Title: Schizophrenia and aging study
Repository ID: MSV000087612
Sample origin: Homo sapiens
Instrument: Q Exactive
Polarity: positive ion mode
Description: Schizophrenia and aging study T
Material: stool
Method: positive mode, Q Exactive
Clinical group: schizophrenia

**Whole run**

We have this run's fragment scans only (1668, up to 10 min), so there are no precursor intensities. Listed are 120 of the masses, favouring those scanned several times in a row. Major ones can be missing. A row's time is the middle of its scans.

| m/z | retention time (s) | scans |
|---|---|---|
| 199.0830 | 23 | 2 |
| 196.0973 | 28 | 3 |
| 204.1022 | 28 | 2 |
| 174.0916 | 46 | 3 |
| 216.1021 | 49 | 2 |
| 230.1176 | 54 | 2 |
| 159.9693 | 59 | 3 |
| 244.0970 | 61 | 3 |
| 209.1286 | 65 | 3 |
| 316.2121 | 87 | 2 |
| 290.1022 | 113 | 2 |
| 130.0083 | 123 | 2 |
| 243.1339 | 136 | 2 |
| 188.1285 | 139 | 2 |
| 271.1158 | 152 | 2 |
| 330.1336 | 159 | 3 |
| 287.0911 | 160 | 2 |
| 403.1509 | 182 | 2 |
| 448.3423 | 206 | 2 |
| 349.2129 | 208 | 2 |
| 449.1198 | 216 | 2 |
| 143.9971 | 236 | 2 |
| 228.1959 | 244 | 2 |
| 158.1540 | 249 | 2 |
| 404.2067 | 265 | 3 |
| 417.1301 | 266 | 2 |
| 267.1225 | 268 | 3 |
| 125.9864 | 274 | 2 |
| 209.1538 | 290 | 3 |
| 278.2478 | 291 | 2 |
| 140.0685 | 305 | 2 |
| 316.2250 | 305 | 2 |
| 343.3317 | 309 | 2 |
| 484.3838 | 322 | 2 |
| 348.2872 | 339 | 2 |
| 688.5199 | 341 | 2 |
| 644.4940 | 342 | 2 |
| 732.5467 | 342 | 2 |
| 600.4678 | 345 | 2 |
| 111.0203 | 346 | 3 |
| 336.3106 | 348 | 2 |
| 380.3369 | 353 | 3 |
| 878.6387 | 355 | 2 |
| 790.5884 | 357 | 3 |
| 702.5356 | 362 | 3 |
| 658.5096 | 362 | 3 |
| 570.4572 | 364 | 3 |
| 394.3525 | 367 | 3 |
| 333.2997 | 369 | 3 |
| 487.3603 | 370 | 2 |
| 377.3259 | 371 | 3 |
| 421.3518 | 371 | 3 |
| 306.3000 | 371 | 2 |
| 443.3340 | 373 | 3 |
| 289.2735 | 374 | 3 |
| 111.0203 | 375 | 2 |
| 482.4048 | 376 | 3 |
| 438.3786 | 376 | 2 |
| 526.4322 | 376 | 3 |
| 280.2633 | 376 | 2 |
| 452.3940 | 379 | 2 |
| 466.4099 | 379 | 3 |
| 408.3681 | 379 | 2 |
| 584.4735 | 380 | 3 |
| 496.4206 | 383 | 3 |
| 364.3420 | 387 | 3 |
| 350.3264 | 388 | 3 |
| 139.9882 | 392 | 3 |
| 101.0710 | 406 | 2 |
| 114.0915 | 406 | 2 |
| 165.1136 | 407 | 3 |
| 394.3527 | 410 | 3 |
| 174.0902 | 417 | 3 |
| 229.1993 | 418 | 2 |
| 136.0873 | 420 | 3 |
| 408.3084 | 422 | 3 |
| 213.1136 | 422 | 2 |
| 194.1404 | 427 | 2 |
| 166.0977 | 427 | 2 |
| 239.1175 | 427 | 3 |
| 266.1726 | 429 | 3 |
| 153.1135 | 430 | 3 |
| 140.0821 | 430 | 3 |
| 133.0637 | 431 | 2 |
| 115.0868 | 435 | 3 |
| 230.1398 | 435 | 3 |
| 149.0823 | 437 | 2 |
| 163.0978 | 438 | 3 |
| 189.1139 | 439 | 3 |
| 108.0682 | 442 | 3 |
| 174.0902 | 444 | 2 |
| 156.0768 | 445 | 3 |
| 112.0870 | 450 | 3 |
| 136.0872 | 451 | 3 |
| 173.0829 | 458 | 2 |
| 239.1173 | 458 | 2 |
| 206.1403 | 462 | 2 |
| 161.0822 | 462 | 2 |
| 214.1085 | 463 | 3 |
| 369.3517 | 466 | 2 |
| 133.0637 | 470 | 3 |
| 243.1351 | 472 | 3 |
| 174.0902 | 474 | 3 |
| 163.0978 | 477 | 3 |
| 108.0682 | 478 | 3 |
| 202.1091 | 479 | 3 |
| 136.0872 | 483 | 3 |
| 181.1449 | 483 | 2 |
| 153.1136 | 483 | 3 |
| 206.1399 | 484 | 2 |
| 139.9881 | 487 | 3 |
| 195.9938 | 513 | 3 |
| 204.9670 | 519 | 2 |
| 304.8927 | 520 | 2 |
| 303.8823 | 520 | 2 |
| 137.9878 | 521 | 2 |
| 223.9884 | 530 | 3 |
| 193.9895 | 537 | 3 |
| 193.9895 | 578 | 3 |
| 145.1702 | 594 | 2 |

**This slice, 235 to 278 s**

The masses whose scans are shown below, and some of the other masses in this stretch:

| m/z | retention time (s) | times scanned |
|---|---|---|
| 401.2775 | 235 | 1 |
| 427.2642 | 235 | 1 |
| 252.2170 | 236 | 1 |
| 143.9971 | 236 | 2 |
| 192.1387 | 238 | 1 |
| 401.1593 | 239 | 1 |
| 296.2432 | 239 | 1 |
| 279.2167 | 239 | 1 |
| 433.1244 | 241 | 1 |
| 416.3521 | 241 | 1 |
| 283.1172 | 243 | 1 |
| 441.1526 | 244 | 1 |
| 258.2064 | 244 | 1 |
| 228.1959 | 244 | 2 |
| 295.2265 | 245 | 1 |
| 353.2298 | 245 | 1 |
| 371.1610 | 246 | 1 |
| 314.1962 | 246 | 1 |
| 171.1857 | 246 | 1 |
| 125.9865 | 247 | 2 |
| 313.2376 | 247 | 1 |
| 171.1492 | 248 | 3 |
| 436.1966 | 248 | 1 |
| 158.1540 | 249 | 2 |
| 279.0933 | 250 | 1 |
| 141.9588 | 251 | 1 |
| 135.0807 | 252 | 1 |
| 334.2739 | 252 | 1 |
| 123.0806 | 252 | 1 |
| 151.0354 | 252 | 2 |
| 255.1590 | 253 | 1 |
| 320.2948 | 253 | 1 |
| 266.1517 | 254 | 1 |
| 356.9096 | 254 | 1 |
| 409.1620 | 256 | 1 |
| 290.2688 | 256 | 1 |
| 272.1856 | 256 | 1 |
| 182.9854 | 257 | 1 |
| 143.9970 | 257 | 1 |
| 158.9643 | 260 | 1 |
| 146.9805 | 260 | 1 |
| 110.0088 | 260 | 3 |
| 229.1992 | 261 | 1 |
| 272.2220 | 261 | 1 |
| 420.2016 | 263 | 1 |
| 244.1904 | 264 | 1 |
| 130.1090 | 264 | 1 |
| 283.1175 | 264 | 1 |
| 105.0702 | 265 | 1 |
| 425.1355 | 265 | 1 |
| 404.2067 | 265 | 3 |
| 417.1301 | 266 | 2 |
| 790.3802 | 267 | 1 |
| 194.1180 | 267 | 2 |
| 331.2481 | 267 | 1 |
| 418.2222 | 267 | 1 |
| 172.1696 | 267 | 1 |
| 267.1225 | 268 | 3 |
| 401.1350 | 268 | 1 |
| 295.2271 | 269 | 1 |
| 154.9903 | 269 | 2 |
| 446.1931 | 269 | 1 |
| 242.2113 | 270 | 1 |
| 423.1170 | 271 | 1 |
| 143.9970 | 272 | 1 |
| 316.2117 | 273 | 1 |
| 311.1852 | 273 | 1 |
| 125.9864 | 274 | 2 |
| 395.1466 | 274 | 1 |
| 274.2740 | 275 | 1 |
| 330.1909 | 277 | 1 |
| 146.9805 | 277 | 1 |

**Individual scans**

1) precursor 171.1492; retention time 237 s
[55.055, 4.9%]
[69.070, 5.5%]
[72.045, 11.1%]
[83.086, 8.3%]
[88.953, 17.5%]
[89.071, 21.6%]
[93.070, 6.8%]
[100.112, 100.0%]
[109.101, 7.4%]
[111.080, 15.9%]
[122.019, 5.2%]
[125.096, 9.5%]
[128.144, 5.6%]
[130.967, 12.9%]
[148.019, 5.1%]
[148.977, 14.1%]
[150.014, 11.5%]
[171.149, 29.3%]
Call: Ion C9H19N2O+, likely [M+H]+ of C9H18N2O; structure open. (p = 0.84).
Peaks:
  55.055 = C4H7+ (loss of C5H12N2O)
  69.070 = C5H9+ (loss of C4H10N2O)
  72.045 = C3H6NO+ (loss of C6H13N)
  83.086 = C6H11+ (loss of C3H8N2O)
  89.071 = C3H9N2O+ (loss of C6H10)
  93.070 = C7H9+
  100.112 = C6H14N+ (loss of C3H5NO)
  109.101 = C8H13+ (loss of CH6N2O)
  111.080 = C7H11O+ (loss of C2H8N2)
  125.096 = C8H13O+ (loss of CH6N2)
  128.144 = C8H18N+ (loss of HNCO)
  171.149 = C9H19N2O+ (precursor)

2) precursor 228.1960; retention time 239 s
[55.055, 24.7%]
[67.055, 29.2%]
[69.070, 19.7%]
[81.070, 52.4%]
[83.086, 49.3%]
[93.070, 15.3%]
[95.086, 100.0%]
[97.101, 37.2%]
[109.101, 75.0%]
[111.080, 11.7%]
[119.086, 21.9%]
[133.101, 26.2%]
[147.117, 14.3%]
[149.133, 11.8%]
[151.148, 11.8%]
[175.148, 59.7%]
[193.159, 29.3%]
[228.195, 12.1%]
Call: The ion is C13H26NO2+. (p = 1.00). Class: Fatty Acyls.
Peaks:
  55.055 = C4H7+ (loss of C9H19NO2)
  67.055 = C5H7+ (loss of C8H19NO2)
  69.070 = C5H9+ (loss of C8H17NO2)
  81.070 = C6H9+ (loss of C7H17NO2)
  83.086 = C6H11+ (loss of C7H15NO2)
  93.070 = C7H9+
  95.086 = C7H11+ (loss of C6H15NO2)
  97.101 = C7H13+ (loss of C6H13NO2)
  109.101 = C8H13+ (loss of C5H13NO2)
  111.080 = C7H11O+ (loss of C6H15NO)
  119.086 = C9H11+
  133.101 = C10H13+
  147.117 = C11H15+
  149.133 = C11H17+
  151.148 = C11H19+ (loss of C2H7NO2)
  175.148 = C13H19+ (loss of 2 H2O + NH3)
  193.159 = C13H21O+ (loss of H2O + NH3)
  228.195 = C13H26NO2+ (precursor)

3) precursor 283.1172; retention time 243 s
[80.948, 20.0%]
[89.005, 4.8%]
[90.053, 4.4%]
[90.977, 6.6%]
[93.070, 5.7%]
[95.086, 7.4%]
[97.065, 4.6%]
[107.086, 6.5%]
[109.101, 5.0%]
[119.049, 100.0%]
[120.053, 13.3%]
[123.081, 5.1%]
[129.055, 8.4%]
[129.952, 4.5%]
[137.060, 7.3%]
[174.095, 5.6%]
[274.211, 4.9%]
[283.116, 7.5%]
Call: Ion C14H19O6+, likely [M+H]+ of C14H18O6; structure open. (p = 0.77).
Peaks:
  93.070 = C7H9+ (loss of C7H10O6)
  95.086 = C7H11+ (loss of C7H8O6)
  97.065 = C6H9O+ (loss of C8H10O5)
  107.086 = C8H11+ (loss of C6H8O6)
  109.101 = C8H13+ (loss of C6H6O6)
  119.049 = C8H7O+ (loss of C6H12O5)
  123.081 = C8H11O+ (loss of C6H8O5)
  129.055 = C6H9O3+ (loss of C8H10O3)
  137.060 = C8H9O2+ (loss of C6H10O4)
  283.116 = C14H19O6+ (precursor)

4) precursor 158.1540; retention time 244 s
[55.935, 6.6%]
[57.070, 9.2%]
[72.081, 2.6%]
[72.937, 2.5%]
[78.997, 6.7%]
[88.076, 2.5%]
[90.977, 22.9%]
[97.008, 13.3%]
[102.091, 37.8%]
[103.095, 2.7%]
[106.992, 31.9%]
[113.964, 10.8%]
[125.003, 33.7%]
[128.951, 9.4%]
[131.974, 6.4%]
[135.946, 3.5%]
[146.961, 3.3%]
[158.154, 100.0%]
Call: The ion is C9H20NO+.

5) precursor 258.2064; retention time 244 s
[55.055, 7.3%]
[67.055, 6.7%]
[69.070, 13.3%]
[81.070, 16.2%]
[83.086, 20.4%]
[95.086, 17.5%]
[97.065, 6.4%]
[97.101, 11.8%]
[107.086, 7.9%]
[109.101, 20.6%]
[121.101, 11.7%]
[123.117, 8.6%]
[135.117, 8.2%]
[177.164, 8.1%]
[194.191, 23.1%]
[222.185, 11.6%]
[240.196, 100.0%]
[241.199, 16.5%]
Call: Ion C14H28NO3+, likely [M+H]+ of C14H27NO3; structure open. (p = 0.98). Class: Fatty Acyls.
Peaks:
  55.055 = C4H7+
  67.055 = C5H7+ (loss of C9H21NO3)
  69.070 = C5H9+ (loss of C9H19NO3)
  81.070 = C6H9+ (loss of C8H19NO3)
  83.086 = C6H11+ (loss of C8H17NO3)
  95.086 = C7H11+ (loss of C7H17NO3)
  97.065 = C6H9O+ (loss of C8H19NO2)
  97.101 = C7H13+ (loss of C7H15NO3)
  107.086 = C8H11+
  109.101 = C8H13+ (loss of C6H15NO3)
  121.101 = C9H13+
  123.117 = C9H15+ (loss of C5H13NO3)
  135.117 = C10H15+
  177.164 = C13H21+
  194.191 = C13H24N+ (loss of CH2O2 + H2O)
  222.185 = C14H24NO+ (loss of 2 H2O)
  240.196 = C14H26NO2+ (loss of H2O)
Candidates for C14H27NO3 [M+H]+, with the chance of each:
  14-amino-14-oxotetradecanoic acid, NC(=O)CCCCCCCCCCCCC(=O)O (in silico) 16%
  other 84%

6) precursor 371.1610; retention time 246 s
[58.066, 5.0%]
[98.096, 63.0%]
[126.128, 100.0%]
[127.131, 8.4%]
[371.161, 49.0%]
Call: Thioridazine, CSc1ccc2c(c1)N(CCC1CCCCN1C)c1ccccc1S2; C21H26N2S2, [M+H]+. No standard was run. (p = 0.90). Class: Benzothiazines.
Peaks:
  58.066 = C3H8N+
  98.096 = C6H12N+ from *C1CCCCN1C
  126.128 = C8H16N+ from *CCC1CCCCN1C
  371.161 = C21H27N2S2+ (precursor)
Candidates for C21H26N2S2 [M+H]+, with the chance of each:
  Thioridazine, CSc1ccc2c(c1)N(CCC1CCCCN1C)c1ccccc1S2 90%
  other 10%

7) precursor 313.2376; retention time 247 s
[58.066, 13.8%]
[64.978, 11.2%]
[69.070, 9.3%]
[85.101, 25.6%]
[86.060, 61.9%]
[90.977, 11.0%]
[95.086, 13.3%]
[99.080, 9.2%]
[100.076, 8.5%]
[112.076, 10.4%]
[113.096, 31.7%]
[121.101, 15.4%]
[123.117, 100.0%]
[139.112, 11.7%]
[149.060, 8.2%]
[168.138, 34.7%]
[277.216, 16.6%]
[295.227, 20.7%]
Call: The ion is C18H33O4+. (p = 0.97).
Peaks:
  69.070 = C5H9+
  85.101 = C6H13+
  95.086 = C7H11+
  99.080 = C6H11O+
  113.096 = C7H13O+
  121.101 = C9H13+ (loss of C9H20O4)
  123.117 = C9H15+ (loss of C9H18O4)
  139.112 = C9H15O+ (loss of C9H18O3)
  149.060 = C9H9O2+
  277.216 = C18H29O2+ (loss of 2 H2O)
  295.227 = C18H31O3+ (loss of H2O)
Candidates for C18H32O4 [M+H]+, with the chance of each:
  10,12-dioxooctadecanoic acid, CCCCCCC(=O)CC(=O)CCCCCCCCC(=O)O 25%
  other 75%

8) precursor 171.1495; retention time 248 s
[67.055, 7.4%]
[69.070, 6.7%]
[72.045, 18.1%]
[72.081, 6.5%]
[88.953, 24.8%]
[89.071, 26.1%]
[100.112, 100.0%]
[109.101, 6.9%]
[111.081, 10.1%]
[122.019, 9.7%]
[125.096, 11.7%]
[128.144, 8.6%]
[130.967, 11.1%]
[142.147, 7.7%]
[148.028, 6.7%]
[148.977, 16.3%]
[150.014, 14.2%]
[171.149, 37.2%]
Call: Ion C9H19N2O+, likely [M+H]+ of C9H18N2O; structure open. (p = 0.85).
Peaks:
  67.055 = C5H7+ (loss of C4H12N2O)
  69.070 = C5H9+ (loss of C4H10N2O)
  72.045 = C3H6NO+ (loss of C6H13N)
  72.081 = C4H10N+ (loss of C5H9NO)
  89.071 = C3H9N2O+ (loss of C6H10)
  100.112 = C6H14N+ (loss of C3H5NO)
  109.101 = C8H13+ (loss of CH6N2O)
  111.081 = C7H11O+ (loss of C2H8N2)
  125.096 = C8H13O+ (loss of CH6N2)
  128.144 = C8H18N+ (loss of HNCO)
  171.149 = C9H19N2O+ (precursor)

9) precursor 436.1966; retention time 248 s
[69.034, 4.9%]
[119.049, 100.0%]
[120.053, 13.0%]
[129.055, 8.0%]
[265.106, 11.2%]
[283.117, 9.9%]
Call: Ion C22H30NO8+, likely [M+NH4]+ of C22H26O8; structure open. (p = 0.95). Class: Benzene and substituted derivatives.
Peaks:
  69.034 = C4H5O+
  119.049 = C8H7O+
  129.055 = C6H9O3+
  265.106 = C14H17O5+ (loss of C8H13NO3)
  283.117 = C14H19O6+ (loss of C8H11NO2)

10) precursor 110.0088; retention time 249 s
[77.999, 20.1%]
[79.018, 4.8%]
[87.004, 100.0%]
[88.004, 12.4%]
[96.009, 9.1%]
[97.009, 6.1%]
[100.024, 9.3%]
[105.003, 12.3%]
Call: Likely magnesium adduct ion: MgC3H4NO2+. (p = 0.94)

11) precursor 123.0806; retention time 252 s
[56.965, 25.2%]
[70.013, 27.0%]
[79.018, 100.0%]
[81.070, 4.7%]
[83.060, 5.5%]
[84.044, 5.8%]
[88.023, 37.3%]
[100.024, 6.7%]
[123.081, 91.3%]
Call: The ion is C8H11O+. May be an in-source fragment. (p = 1.00).
Peaks:
  79.018 = C5H3O+ (loss of C3H8)
  81.070 = C6H9+ (loss of C2H2O)
  123.081 = C8H11O+ (precursor)

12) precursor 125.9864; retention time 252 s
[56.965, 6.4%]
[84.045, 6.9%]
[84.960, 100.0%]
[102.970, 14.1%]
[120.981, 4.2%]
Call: Likely calcium adduct ion: CaC3H4NO2+. (p = 0.65)

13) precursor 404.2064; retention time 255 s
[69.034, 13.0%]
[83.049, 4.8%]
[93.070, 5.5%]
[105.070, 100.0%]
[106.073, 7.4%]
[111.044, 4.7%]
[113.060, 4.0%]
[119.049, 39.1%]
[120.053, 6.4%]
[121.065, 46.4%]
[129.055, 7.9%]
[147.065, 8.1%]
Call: Ion C22H30NO6+, likely [M+NH4]+ of C22H26O6; structure open. (p = 0.96).
Peaks:
  69.034 = C4H5O+
  83.049 = C5H7O+
  93.070 = C7H9+
  105.070 = C8H9+
  111.044 = C6H7O2+
  113.060 = C6H9O2+
  119.049 = C8H7O+
  121.065 = C8H9O+
  129.055 = C6H9O3+
  147.065 = C6H11O4+
Candidates for C22H26O6 [M+NH4]+, with the chance of each:
  Cc1ccc(C2OC3COC(c4ccc(C)cc4)OC3C(C(O)CO)O2)cc1 47%
  Cc1ccc(C2OCC(C(O)C(O)C3COC(c4ccc(C)cc4)O3)O2)cc1 9%
  Cc1ccccc1C1OC2COC(c3ccccc3C)OC2C(C(O)CO)O1 4%
  Cc1ccc(C2OCC(C3OC(c4ccc(C)cc4)OC3C(O)CO)O2)cc1 3%
  other 37%

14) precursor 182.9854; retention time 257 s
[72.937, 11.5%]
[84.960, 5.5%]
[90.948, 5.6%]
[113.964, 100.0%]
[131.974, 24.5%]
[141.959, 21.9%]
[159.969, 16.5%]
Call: Likely inorganic or metal-containing ion. (p = 0.80)

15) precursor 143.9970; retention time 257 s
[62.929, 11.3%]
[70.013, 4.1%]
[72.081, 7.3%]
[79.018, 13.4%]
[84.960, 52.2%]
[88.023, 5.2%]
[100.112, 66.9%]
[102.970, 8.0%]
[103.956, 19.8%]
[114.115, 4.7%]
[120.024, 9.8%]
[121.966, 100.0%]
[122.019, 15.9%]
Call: Small ions: 79.018 C5H3O+. No formula scored well. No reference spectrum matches.

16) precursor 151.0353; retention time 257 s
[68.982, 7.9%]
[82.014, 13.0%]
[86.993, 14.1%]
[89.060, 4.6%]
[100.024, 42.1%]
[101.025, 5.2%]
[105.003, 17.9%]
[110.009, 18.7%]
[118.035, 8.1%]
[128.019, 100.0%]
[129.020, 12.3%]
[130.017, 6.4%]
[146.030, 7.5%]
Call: Likely magnesium adduct ion: MgC5H7N2O2+. (p = 0.79)

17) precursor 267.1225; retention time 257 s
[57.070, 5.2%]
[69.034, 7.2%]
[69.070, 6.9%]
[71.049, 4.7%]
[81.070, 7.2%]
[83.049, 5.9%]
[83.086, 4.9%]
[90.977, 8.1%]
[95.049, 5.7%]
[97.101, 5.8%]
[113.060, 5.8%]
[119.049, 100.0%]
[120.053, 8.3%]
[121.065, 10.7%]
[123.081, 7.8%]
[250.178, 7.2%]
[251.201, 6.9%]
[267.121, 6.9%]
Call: Ion C14H19O5+, likely [M+H]+ of C14H18O5; structure open. (p = 0.88). Class: Benzene and substituted derivatives.
Peaks:
  57.070 = C4H9+
  69.034 = C4H5O+ (loss of C10H14O4)
  69.070 = C5H9+ (loss of C9H10O5)
  71.049 = C4H7O+ (loss of C10H12O4)
  81.070 = C6H9+ (loss of C8H10O5)
  83.049 = C5H7O+ (loss of C9H12O4)
  83.086 = C6H11+ (loss of C8H8O5)
  95.049 = C6H7O+ (loss of C8H12O4)
  97.101 = C7H13+ (loss of C7H6O5)
  113.060 = C6H9O2+ (loss of C8H10O3)
  119.049 = C8H7O+ (loss of C6H12O4)
  121.065 = C8H9O+ (loss of C6H10O4)
  123.081 = C8H11O+ (loss of C6H8O4)
  267.121 = C14H19O5+ (precursor)

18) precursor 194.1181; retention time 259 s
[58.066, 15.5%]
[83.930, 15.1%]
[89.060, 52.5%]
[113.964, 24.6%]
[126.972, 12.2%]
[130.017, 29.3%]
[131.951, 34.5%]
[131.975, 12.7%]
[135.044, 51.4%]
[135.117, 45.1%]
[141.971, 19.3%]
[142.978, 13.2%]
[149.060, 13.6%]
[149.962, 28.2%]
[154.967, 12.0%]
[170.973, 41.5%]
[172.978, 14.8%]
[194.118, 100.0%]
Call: The ion is C11H16NO2+. This scan alone may not settle the call.

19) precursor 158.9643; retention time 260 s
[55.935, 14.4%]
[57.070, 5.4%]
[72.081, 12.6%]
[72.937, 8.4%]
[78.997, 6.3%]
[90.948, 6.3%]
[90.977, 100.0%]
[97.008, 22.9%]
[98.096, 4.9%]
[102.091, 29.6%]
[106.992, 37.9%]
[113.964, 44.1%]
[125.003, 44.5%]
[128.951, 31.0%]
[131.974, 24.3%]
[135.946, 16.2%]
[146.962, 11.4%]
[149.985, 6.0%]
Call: Likely salt cluster ion. This scan alone may not settle the call. (p = 0.78)

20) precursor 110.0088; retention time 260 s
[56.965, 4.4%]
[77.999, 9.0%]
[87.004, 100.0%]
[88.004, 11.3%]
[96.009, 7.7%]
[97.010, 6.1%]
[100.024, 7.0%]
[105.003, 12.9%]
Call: Likely magnesium adduct ion: MgC3H4NO2+. (p = 0.94)

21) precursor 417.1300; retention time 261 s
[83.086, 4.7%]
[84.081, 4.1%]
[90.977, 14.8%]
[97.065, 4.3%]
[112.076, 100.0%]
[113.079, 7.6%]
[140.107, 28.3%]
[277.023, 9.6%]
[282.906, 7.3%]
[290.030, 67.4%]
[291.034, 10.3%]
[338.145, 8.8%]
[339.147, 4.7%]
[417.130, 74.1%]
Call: Ion C21H25N2O3S2+, likely [M+H]+ of C21H24N2O3S2; structure open. (p = 0.96). Class: Benzothiazines.
Peaks:
  83.086 = C6H11+
  84.081 = C5H10N+
  97.065 = C6H9O+
  112.076 = C6H10NO+
  140.107 = C8H14NO+
  290.030 = C14H12NO2S2+ (loss of C7H13NO)
  417.130 = C21H25N2O3S2+ (precursor)
Candidates for C21H24N2O3S2 [M+H]+, with the chance of each:
  CN1C(=O)CCCC1CCN1c2ccccc2Sc2ccc(S(C)(=O)=O)cc21 52%
  other 48%

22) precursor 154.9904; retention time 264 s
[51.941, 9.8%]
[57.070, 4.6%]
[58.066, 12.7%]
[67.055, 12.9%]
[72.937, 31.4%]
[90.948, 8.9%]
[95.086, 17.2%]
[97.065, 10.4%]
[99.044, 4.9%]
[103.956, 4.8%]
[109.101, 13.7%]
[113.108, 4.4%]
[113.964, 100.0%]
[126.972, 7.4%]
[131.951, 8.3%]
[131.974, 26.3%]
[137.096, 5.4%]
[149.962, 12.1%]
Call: Likely iron adduct ion: FeC4H7N2O+. (p = 0.96)

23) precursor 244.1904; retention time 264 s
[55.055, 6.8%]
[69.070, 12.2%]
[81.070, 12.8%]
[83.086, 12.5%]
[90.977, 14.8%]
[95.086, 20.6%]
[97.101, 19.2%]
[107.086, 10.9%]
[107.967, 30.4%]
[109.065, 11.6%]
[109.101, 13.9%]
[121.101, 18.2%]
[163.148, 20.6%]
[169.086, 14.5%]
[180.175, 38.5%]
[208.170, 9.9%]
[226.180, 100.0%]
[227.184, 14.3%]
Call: Ion C13H26NO3+, likely [M+H]+ of C13H25NO3; structure open. (p = 0.94). Class: Fatty Acyls.
Peaks:
  55.055 = C4H7+ (loss of C9H19NO3)
  69.070 = C5H9+ (loss of C8H17NO3)
  81.070 = C6H9+ (loss of C7H17NO3)
  83.086 = C6H11+ (loss of C7H15NO3)
  95.086 = C7H11+ (loss of C6H15NO3)
  97.101 = C7H13+ (loss of C6H13NO3)
  107.086 = C8H11+
  109.065 = C7H9O+
  109.101 = C8H13+ (loss of C5H13NO3)
  121.101 = C9H13+
  163.148 = C12H19+
  180.175 = C12H22N+ (loss of CH2O2 + H2O)
  208.170 = C13H22NO+ (loss of 2 H2O)
  226.180 = C13H24NO2+ (loss of H2O)
Candidates for C13H25NO3 [M+H]+, with the chance of each:
  13-amino-13-oxotridecanoic acid, NC(=O)CCCCCCCCCCCC(=O)O (in silico) 13%
  N-Undecanoylglycine, CCCCCCCCCCC(=O)NCC(=O)O 5%
  other 82%

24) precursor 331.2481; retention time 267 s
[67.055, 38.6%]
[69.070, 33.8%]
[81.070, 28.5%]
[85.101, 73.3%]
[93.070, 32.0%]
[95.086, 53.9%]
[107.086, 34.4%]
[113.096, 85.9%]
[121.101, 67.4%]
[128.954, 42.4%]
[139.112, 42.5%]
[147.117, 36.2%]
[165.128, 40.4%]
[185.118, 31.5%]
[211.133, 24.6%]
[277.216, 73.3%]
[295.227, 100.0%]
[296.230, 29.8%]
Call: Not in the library, but it fragments like FA 18:1;O2 offset by +15.9949 = +O. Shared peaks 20, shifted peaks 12. Ion C18H35O5+, neutral C18H34O5. The formula is firmer than the structure.
Peaks:
  67.055 = C5H7+
  69.070 = C5H9+
  81.070 = C6H9+
  85.101 = C6H13+
  93.070 = C7H9+
  95.086 = C7H11+
  107.086 = C8H11+
  113.096 = C7H13O+
  121.101 = C9H13+
  139.112 = C9H15O+ (loss of C9H20O4)
  147.117 = C11H15+
  165.128 = C11H17O+
  277.216 = C18H29O2+ (loss of 3 H2O)
  295.227 = C18H31O3+ (loss of 2 H2O)

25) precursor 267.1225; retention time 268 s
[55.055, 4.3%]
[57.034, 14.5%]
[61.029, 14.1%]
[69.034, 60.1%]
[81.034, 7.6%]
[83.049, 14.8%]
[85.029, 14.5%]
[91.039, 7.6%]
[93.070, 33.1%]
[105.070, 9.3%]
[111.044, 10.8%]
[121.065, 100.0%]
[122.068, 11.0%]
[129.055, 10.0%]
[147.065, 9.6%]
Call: The ion is C14H19O5+. (p = 1.00).
Peaks:
  55.055 = C4H7+
  57.034 = C3H5O+
  61.029 = C2H5O2+
  69.034 = C4H5O+ (loss of C10H14O4)
  81.034 = C5H5O+ (loss of C9H14O4)
  83.049 = C5H7O+ (loss of C9H12O4)
  85.029 = C4H5O2+ (loss of C10H14O3)
  91.039 = C3H7O3+ (loss of C11H12O2)
  93.070 = C7H9+ (loss of C7H10O5)
  105.070 = C8H9+ (loss of C6H10O5)
  111.044 = C6H7O2+ (loss of C8H12O3)
  121.065 = C8H9O+ (loss of C6H10O4)
  129.055 = C6H9O3+ (loss of C8H10O2)
  147.065 = C6H11O4+ (loss of C8H8O)
Candidates for C14H20O6 [M+H-H2O]+, with the chance of each:
  Cc1ccc(C2OC(CO)C(O)C(C(O)CO)O2)cc1 6%
  Cc1ccc(C2OCC(O)C(C(O)C(O)CO)O2)cc1 6%
  other 88%

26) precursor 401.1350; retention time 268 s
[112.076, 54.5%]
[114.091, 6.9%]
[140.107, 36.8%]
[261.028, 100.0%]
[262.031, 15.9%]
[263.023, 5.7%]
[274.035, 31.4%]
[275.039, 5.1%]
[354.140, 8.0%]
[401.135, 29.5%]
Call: Ion C21H25N2O2S2+, likely [M+H]+ of C21H24N2O2S2; structure open. (p = 0.98). Class: Benzothiazines.
Peaks:
  112.076 = C6H10NO+
  114.091 = C6H12NO+
  140.107 = C8H14NO+
  261.028 = C13H11NOS2+•
  274.035 = C14H12NOS2+ (loss of C7H13NO)
  401.135 = C21H25N2O2S2+ (precursor)
Candidates for C21H24N2O2S2 [M+H]+, with the chance of each:
  CSc1ccc2c(c1)N(CCC1CCCC(=O)N1C)c1ccc(O)cc1S2 (in silico) 11%
  other 89%

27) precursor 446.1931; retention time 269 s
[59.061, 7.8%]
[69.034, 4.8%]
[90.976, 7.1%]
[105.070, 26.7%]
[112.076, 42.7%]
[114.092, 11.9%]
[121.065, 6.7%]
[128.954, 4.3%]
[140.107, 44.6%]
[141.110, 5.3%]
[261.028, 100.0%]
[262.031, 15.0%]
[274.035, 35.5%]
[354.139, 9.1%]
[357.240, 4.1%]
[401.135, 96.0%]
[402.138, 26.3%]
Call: Losses from the precursor: C2H7N to 401.135. Small ions: 140.107 C8H14NO+, 121.065 C8H9O+, 114.092 C6H12NO+, 112.076 C6H10NO+, 105.070 C8H9+, 59.061 C2H7N2+. Candidate ion formulas, none certain: C23H32N3O2S2+ 0.16. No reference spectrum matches.

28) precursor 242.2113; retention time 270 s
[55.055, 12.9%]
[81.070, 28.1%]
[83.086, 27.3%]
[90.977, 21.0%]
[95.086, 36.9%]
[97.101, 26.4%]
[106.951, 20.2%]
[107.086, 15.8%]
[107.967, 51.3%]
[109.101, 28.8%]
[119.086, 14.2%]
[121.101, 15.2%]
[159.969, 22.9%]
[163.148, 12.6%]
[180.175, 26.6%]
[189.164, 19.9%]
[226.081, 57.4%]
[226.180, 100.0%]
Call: The ion is C14H28NO2+. (p = 1.00).
Peaks:
  55.055 = C4H7+ (loss of C10H21NO2)
  81.070 = C6H9+ (loss of C8H19NO2)
  83.086 = C6H11+ (loss of C8H17NO2)
  95.086 = C7H11+ (loss of C7H17NO2)
  97.101 = C7H13+ (loss of C7H15NO2)
  107.086 = C8H11+
  109.101 = C8H13+ (loss of C6H15NO2)
  119.086 = C9H11+
  121.101 = C9H13+
  163.148 = C12H19+
  180.175 = C12H22N+ (loss of C2H6O2)
  189.164 = C14H21+ (loss of 2 H2O + NH3)
  226.180 = C13H24NO2+ (loss of CH4)

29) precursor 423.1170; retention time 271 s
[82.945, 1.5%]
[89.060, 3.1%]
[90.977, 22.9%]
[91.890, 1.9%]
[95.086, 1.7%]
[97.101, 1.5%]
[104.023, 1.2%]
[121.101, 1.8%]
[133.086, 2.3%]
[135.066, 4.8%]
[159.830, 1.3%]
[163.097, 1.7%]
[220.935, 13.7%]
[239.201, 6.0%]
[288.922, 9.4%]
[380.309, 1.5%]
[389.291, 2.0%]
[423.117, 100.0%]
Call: Comes out with scan 26, and the two masses fit one molecule, C21H24N2O2S2, as [M+H]+ there and [M+Na]+ here. The ion is then C21H24N2NaO2S2+.

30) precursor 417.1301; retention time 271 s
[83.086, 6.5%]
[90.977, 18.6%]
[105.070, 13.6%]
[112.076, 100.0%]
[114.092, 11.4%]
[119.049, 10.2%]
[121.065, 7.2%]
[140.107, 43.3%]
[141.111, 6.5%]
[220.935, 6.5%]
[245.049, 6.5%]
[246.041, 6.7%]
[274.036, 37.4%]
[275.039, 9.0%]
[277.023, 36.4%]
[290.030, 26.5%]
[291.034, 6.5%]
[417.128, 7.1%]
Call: Ion C21H25N2O3S2+, likely [M+H]+ of C21H24N2O3S2; structure open. (p = 0.96). Class: Benzothiazines.
Peaks:
  83.086 = C6H11+
  105.070 = C8H9+
  112.076 = C6H10NO+
  114.092 = C6H12NO+
  119.049 = C8H7O+
  121.065 = C8H9O+
  140.107 = C8H14NO+
  246.041 = C13H12NS2+ (loss of C8H13NO3)
  274.036 = C14H12NOS2+ (loss of C7H13NO2)
  277.023 = C13H11NO2S2+•
  290.030 = C14H12NO2S2+ (loss of C7H13NO)
  417.128 = C21H25N2O3S2+ (precursor)
Candidates for C21H24N2O3S2 [M+H]+, with the chance of each:
  CN1C(=O)CCCC1CCN1c2ccccc2Sc2ccc(S(C)(=O)=O)cc21 45%
  other 55%

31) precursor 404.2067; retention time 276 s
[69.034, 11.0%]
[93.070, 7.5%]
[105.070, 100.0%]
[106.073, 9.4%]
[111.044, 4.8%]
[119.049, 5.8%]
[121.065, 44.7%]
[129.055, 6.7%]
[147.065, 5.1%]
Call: Ion C22H30NO6+, likely [M+NH4]+ of C22H26O6; structure open. (p = 0.97).
Peaks:
  69.034 = C4H5O+
  93.070 = C7H9+
  105.070 = C8H9+
  111.044 = C6H7O2+
  119.049 = C8H7O+
  121.065 = C8H9O+
  129.055 = C6H9O3+
  147.065 = C6H11O4+
Candidates for C22H26O6 [M+NH4]+, with the chance of each:
  Cc1ccc(C2OC3COC(c4ccc(C)cc4)OC3C(C(O)CO)O2)cc1 47%
  Cc1ccc(C2OCC(C(O)C(O)C3COC(c4ccc(C)cc4)O3)O2)cc1 9%
  Cc1ccccc1C1OC2COC(c3ccccc3C)OC2C(C(O)CO)O1 4%
  Cc1ccc(C2OCC(C3OC(c4ccc(C)cc4)OC3C(O)CO)O2)cc1 3%
  other 37%

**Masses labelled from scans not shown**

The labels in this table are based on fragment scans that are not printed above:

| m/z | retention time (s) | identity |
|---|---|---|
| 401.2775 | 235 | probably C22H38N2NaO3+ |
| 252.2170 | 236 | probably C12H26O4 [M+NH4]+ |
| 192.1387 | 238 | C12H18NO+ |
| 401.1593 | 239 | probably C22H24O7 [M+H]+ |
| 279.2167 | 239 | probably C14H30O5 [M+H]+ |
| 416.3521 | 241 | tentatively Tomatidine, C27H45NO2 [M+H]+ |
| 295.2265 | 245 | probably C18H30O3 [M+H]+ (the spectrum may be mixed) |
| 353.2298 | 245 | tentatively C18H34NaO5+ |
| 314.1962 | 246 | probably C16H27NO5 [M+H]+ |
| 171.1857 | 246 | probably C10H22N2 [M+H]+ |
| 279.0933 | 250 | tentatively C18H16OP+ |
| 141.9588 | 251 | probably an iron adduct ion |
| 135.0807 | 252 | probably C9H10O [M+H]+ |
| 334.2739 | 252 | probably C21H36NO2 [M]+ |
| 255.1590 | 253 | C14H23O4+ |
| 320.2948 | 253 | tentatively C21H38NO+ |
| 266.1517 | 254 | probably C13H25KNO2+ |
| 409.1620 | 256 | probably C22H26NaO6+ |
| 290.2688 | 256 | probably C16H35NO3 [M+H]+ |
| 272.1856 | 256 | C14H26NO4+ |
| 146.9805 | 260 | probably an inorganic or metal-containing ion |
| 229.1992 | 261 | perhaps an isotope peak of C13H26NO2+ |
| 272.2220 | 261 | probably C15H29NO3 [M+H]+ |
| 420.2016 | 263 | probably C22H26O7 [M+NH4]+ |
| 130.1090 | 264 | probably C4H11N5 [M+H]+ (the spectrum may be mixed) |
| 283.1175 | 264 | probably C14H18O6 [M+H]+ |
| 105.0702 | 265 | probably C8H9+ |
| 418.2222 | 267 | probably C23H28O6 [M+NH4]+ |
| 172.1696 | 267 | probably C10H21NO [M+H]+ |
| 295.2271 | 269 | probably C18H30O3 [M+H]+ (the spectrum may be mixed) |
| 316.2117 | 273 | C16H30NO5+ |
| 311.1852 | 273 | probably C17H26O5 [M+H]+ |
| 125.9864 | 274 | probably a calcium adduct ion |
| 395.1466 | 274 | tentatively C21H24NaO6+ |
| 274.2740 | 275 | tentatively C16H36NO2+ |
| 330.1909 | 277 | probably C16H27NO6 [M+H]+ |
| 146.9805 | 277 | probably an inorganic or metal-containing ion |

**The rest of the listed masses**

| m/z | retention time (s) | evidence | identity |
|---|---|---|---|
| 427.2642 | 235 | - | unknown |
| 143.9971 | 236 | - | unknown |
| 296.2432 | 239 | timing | probably [M+NH4]+ of the molecule that gives 279.2167 (C14H30O5) |
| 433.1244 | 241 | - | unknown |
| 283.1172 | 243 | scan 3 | probably C14H18O6 [M+H]+ |
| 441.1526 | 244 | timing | probably [M+Na]+ of the molecule that gives 436.1966 (C22H26O8) |
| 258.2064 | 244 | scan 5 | probably C14H27NO3 [M+H]+ |
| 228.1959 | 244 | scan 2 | C13H26NO2+ |
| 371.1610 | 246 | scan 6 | Thioridazine, C21H26N2S2 [M+H]+ |
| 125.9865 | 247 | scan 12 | probably a calcium adduct ion |
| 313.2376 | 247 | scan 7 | C18H33O4+ |
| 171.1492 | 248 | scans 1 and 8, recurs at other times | probably C9H18N2O [M+H]+ (perhaps background, or a peak's tail) |
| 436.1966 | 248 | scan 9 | probably C22H26O8 [M+NH4]+ |
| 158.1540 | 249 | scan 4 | probably C9H20NO+ |
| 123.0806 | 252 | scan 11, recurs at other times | C8H11O+ (perhaps background, or a peak's tail) |
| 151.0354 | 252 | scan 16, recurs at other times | probably a magnesium adduct ion (perhaps background, or a peak's tail) |
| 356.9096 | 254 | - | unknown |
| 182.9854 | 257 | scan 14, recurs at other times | probably an inorganic or metal-containing ion (perhaps background, or a peak's tail) |
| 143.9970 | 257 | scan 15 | unknown |
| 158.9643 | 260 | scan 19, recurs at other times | probably a salt cluster ion (perhaps background, or a peak's tail) |
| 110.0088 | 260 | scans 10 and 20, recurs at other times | probably a magnesium adduct ion (perhaps background, or a peak's tail) |
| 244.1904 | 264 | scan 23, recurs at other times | probably C13H25NO3 [M+H]+ (perhaps background, or a peak's tail) |
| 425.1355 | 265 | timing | probably [M+K]+ of the molecule that gives 404.2067 (C22H26O6) |
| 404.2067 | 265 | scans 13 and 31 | probably C22H26O6 [M+NH4]+ |
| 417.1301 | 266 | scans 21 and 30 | probably C21H24N2O3S2 [M+H]+ |
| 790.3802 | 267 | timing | probably [2M+NH4]+ of the molecule that gives 404.2067 (C22H26O6) |
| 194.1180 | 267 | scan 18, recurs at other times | probably C11H16NO2+ (perhaps background, or a peak's tail) |
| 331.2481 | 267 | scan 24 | C18H35O5+ |
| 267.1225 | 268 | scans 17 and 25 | probably C14H18O5 [M+H]+ |
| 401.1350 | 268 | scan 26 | probably C21H24N2O2S2 [M+H]+ |
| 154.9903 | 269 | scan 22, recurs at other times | probably an iron adduct ion (perhaps background, or a peak's tail) |
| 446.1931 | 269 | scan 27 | unknown |
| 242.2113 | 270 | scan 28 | C14H28NO2+ |
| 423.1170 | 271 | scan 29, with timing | probably [M+Na]+ of the molecule that gives 401.1350 (C21H24N2O2S2) |
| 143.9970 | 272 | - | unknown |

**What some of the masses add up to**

- At 239 s, 2 masses probably come from one molecule, C14H30O5: 279.2167 [M+H]+ and 296.2432 [M+NH4]+.
- At 248 s, 2 masses probably come from one molecule, C22H26O8: 436.1966 [M+NH4]+ and 441.1526 [M+Na]+.
- At 265 s, 3 masses probably come from one molecule, C22H26O6: 404.2067 [M+NH4]+, 425.1355 [M+K]+ and 790.3802 [2M+NH4]+.
- At 268 s, 2 masses probably come from one molecule, C21H24N2O2S2: 401.1350 [M+H]+ and 423.1170 [M+Na]+.